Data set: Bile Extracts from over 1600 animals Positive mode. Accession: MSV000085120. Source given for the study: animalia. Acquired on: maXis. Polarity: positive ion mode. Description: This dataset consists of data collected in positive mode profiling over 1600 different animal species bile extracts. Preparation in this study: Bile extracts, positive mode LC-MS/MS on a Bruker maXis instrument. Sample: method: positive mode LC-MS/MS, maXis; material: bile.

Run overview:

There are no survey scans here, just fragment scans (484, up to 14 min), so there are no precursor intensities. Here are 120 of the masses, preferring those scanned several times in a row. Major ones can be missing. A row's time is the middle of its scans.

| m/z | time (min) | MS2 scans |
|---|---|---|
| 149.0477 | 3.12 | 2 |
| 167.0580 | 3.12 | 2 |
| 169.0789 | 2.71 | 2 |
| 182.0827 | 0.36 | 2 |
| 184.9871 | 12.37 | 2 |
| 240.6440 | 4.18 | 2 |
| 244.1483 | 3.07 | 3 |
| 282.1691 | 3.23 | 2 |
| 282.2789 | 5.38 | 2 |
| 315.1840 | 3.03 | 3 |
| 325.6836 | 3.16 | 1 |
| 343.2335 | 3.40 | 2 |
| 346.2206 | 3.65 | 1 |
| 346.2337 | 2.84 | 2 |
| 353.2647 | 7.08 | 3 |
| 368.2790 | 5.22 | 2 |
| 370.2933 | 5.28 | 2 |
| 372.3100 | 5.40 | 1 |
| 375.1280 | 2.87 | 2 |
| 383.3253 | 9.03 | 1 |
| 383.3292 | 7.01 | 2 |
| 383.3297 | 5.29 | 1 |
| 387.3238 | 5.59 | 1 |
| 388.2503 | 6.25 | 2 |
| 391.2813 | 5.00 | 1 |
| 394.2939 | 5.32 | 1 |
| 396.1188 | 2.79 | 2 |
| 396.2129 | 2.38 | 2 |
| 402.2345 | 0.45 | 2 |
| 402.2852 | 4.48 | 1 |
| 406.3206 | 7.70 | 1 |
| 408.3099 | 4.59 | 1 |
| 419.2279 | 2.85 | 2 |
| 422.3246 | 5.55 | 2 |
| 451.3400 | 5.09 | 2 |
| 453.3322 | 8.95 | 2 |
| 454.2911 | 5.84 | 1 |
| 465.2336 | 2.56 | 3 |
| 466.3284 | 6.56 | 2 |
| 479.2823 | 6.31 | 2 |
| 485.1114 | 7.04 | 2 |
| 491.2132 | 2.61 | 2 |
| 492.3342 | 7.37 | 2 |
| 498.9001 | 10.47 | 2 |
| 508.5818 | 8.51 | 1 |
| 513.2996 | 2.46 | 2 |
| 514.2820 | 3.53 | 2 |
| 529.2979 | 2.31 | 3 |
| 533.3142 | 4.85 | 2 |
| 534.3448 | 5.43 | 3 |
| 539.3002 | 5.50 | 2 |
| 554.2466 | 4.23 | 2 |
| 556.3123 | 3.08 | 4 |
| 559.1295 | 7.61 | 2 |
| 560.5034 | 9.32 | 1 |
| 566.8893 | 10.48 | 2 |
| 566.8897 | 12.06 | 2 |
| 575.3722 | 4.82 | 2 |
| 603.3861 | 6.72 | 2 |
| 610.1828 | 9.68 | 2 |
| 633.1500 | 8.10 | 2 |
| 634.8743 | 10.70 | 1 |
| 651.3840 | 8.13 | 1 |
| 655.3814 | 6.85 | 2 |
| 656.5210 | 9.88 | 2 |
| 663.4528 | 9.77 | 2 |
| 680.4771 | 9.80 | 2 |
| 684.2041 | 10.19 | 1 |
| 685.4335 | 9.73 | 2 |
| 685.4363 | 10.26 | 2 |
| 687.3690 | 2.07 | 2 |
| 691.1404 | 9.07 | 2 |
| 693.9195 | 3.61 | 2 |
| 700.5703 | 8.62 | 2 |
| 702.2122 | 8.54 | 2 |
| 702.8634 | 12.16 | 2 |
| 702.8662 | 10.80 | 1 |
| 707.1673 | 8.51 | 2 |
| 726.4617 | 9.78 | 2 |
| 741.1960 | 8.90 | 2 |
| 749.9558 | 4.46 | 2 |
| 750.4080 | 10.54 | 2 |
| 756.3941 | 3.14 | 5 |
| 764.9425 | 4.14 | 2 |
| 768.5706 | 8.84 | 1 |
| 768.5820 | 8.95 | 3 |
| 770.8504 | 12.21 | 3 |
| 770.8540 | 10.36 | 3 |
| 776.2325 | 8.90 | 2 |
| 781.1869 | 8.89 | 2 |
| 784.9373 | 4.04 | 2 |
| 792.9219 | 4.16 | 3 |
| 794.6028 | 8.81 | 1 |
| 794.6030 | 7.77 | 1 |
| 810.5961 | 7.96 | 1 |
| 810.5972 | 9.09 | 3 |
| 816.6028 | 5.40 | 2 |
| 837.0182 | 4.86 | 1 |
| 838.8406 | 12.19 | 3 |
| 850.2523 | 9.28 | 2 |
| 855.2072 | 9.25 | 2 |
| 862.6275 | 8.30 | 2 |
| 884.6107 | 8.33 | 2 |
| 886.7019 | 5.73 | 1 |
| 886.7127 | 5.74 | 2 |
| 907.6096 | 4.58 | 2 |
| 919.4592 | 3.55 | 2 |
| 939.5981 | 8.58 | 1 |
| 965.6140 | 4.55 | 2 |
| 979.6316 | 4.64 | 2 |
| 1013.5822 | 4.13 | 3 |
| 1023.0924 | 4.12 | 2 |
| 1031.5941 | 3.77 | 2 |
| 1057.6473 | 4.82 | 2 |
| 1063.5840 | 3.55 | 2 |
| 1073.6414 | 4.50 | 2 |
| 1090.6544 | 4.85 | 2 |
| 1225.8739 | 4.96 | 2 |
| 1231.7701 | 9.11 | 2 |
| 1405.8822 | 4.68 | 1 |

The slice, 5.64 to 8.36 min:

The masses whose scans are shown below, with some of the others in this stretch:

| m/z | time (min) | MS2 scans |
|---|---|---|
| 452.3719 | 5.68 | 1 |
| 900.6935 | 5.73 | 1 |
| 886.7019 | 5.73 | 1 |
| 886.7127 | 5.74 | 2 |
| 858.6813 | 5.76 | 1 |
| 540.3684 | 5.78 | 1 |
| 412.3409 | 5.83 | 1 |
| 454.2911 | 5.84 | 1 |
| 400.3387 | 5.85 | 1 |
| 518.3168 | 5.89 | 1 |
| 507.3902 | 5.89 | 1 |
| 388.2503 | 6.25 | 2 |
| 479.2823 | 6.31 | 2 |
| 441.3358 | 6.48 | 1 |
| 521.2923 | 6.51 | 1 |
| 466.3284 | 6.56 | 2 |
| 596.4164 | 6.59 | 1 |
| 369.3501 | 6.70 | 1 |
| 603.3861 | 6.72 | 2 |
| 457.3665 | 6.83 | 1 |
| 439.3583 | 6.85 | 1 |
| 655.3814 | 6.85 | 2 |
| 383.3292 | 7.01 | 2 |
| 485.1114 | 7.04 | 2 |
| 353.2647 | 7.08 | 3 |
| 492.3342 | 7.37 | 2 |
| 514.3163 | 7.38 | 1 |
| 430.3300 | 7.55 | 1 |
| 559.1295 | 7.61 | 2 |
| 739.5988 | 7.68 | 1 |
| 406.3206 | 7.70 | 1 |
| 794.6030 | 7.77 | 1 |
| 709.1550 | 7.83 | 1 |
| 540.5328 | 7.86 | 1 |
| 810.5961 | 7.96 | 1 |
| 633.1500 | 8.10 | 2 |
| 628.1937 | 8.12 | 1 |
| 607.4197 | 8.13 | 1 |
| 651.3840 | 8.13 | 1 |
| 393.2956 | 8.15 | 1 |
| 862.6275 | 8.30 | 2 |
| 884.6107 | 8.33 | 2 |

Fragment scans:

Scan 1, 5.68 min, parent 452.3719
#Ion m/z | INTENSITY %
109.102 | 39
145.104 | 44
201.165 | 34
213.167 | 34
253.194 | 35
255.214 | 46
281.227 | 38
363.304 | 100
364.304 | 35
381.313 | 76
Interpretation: Ion formula C27H50NO4+; adduct and structure open.

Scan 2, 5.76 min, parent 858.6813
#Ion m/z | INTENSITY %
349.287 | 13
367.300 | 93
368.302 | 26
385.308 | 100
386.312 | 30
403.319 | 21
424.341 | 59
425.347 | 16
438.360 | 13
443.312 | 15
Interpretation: Ion formula probably C52H92NO8+. Another ion of the same compound would help confirm this.
Annotated peaks: 367.300 C26H39O+; 403.319 C26H43O3+; 424.341 C25H46NO4+; 425.347 C29H45O2+; 438.360 C26H48NO4+

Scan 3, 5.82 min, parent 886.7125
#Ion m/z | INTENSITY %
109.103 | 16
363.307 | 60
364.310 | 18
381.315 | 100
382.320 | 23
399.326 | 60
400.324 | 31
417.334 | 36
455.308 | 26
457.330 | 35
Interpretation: Ion formula probably C54H96NO8+. Class: Steroids and steroid derivatives. Another ion of the same compound would help confirm this.
Annotated peaks: 109.103 C8H13+; 363.307 C27H39+; 381.315 C27H41O+; 399.326 C27H43O2+; 400.324 C26H42NO2+; 457.330 C29H45O4+

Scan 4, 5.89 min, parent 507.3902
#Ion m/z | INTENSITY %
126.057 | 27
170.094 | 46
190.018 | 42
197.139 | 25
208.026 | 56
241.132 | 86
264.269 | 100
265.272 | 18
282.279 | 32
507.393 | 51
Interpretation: [M+H]+ of C28H50N4O4; a weak lead is CCCCCCCCCCCCCCCCCC(=O)NCCC(=O)NC(Cc1cncn1C)C(=O)O or something close to it. Class: Carboxylic acids and derivatives. This scan alone may not settle the call.
Annotated peaks: 126.057 C6H8NO2+; 170.094 C7H12N3O2+; 197.139 C9H17N4O+; 241.132 C10H17N4O3+; 264.269 C18H34N+; 282.279 C18H36NO+; 507.393 C28H51N4O4+ (precursor)

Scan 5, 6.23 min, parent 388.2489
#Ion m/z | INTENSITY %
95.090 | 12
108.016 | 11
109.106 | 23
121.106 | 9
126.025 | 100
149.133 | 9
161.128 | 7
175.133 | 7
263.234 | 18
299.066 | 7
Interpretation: Ion formula C20H38NO4S+; adduct and structure open. Much of the strong signal is not assigned to this ion.

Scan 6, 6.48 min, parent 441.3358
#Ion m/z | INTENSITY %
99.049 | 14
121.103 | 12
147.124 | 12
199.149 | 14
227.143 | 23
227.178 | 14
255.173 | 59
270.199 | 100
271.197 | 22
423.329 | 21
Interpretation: Ion formula probably C29H45O3+.
Annotated peaks: 121.103 C9H13+; 199.149 C15H19+; 227.143 C16H19O+; 423.329 C29H43O2+ (H2O lost)

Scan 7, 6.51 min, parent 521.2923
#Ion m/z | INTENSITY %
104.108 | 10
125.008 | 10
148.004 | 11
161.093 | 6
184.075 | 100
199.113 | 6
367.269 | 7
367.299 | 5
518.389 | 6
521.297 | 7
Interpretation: Fragments with one fitting formula: 104.108 C5H14NO+.

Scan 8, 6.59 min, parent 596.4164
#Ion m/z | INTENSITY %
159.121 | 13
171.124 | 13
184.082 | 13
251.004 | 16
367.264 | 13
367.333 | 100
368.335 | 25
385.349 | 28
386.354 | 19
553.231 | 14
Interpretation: Ion formula probably C33H58NO8+. This scan alone may not settle the call.

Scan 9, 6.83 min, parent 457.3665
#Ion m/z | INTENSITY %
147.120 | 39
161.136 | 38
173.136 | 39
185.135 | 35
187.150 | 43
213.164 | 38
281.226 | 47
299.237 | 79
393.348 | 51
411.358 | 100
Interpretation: Ion formula C30H49O3+; adduct and structure open. This scan alone may not settle the call.

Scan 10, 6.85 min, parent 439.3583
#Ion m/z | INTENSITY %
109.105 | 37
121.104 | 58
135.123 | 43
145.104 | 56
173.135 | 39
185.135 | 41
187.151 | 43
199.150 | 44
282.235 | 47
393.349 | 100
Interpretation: Ion formula C30H47O2+; adduct and structure open. Much of the strong signal is not assigned to this ion.

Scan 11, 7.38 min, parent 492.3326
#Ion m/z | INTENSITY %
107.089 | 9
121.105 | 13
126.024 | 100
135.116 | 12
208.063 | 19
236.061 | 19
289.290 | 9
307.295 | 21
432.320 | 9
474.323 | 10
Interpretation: Precursor loses H2O to 474.323.

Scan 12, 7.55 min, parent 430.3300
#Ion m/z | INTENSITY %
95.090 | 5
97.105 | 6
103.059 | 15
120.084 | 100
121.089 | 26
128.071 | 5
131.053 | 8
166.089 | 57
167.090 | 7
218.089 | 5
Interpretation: Ion formula C27H44NO3+; adduct and structure open. This scan alone may not settle the call. Much of the strong signal is not assigned to this ion.

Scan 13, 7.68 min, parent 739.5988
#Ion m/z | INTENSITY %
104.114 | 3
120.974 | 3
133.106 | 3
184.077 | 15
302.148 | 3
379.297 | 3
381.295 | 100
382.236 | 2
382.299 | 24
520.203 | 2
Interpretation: Ion formula probably C42H84NaO8+. This scan alone may not settle the call.

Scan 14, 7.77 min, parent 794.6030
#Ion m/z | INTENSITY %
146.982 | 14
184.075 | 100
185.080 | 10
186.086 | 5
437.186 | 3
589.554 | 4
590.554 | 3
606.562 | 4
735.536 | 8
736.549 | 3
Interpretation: Tentatively the lipid PC O-38:5 (C46H84NO7P, [M+H]+). This scan alone may not settle the call.
Annotated peaks: 184.075 C5H15NO4P+; 735.536 C43H76O7P+ (C3H9N lost)

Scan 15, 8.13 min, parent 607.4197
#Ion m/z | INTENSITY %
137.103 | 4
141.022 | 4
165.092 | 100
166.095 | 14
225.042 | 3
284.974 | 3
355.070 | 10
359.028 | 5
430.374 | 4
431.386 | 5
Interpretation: Ion C35H59O8+, likely [M+H]+ of C35H58O8; structure open. Another ion of the same compound would help confirm this.
Annotated peaks: 165.092 C10H13O2+

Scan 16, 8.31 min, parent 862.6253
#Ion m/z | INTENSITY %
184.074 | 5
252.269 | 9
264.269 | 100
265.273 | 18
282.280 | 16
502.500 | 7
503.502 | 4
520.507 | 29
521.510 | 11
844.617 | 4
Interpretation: Lipid Hex2Cer 18:1;O2/16:0 (C46H87NO13, [M+H]+), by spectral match.
Annotated peaks: 252.269 C17H34N+; 264.269 C18H34N+; 282.280 C18H36NO+; 502.500 C34H64NO+; 520.507 C34H66NO2+; 844.617 C46H86NO12+ (H2O lost)

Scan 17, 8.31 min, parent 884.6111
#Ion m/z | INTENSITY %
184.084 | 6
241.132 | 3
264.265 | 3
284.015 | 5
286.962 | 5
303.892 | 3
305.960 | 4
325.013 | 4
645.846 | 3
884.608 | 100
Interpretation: Comes out with scan 16, and the two masses fit one molecule, C46H87NO13, as [M+H]+ there and [M+Na]+ here. Likely the lipid Hex2Cer 34:1;O2 (C46H87NO13, [M+Na]+). Another ion of the same compound would help confirm this.
Annotated peaks: 184.084 C5H14NO6+; 884.608 C46H87NNaO13+ (precursor)

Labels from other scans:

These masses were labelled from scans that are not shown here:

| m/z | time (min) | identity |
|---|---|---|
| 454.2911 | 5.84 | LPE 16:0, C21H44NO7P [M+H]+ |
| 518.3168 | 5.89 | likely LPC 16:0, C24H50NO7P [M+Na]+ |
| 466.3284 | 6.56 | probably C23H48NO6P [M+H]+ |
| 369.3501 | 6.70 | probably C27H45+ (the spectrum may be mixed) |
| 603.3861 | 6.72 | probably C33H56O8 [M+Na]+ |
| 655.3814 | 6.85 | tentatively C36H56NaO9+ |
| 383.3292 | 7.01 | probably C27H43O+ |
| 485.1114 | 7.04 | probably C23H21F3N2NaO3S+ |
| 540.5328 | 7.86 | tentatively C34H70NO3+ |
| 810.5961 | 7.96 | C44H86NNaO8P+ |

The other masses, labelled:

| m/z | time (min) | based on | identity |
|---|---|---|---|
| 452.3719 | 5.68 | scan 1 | probably C27H50NO4+ |
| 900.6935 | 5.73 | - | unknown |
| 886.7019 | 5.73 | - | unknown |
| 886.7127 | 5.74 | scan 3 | tentatively C54H96NO8+ |
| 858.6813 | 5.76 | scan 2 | tentatively C52H92NO8+ |
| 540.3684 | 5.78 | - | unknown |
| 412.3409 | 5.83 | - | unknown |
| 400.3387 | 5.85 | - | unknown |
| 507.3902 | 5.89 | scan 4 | tentatively CCCCCCCCCCCCCCCCCC(=O)NCCC(=O)NC(Cc1cncn1C)C(=O)O or an isomer, C28H50N4O4 [M+H]+ |
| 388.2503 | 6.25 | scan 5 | probably C20H38NO4S+ (the spectrum may be mixed) |
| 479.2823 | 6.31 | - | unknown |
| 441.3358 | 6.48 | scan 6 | tentatively C29H45O3+ |
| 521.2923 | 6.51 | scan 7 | unknown |
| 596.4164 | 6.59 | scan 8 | tentatively C33H58NO8+ |
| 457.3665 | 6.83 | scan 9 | probably C30H49O3+ |
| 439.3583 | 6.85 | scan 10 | probably C30H47O2+ (the spectrum may be mixed) |
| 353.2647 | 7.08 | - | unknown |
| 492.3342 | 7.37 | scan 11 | unknown |
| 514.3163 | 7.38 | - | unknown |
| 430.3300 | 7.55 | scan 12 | probably C27H44NO3+ (the spectrum may be mixed) |
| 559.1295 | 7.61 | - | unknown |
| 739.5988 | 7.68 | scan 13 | tentatively C42H84NaO8+ |
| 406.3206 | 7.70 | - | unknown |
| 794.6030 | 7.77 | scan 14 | tentatively PC O-38:5, C46H84NO7P [M+H]+ |
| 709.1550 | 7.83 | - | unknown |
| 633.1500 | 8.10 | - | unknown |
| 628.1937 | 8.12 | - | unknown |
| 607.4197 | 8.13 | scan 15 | probably C35H58O8 [M+H]+ |
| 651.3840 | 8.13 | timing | probably [M+2Na-H]+ of the molecule that gives 607.4197 (C35H58O8) |
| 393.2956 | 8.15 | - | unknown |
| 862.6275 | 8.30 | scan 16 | putatively Hex2Cer 18:1;O2/16:0, C46H87NO13 [M+H]+ |
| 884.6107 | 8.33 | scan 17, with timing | probably [M+Na]+ of the molecule that gives 862.6275 (putatively Hex2Cer 18:1;O2/16:0) |

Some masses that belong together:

- At 8.13 min, 2 masses probably come from one molecule, C35H58O8: 607.4197 [M+H]+ and 651.3840 [M+2Na-H]+.
- At 8.30 min, 2 masses probably come from one molecule, putatively Hex2Cer 18:1;O2/16:0 (C46H87NO13): 862.6275 [M+H]+ and 884.6107 [M+Na]+.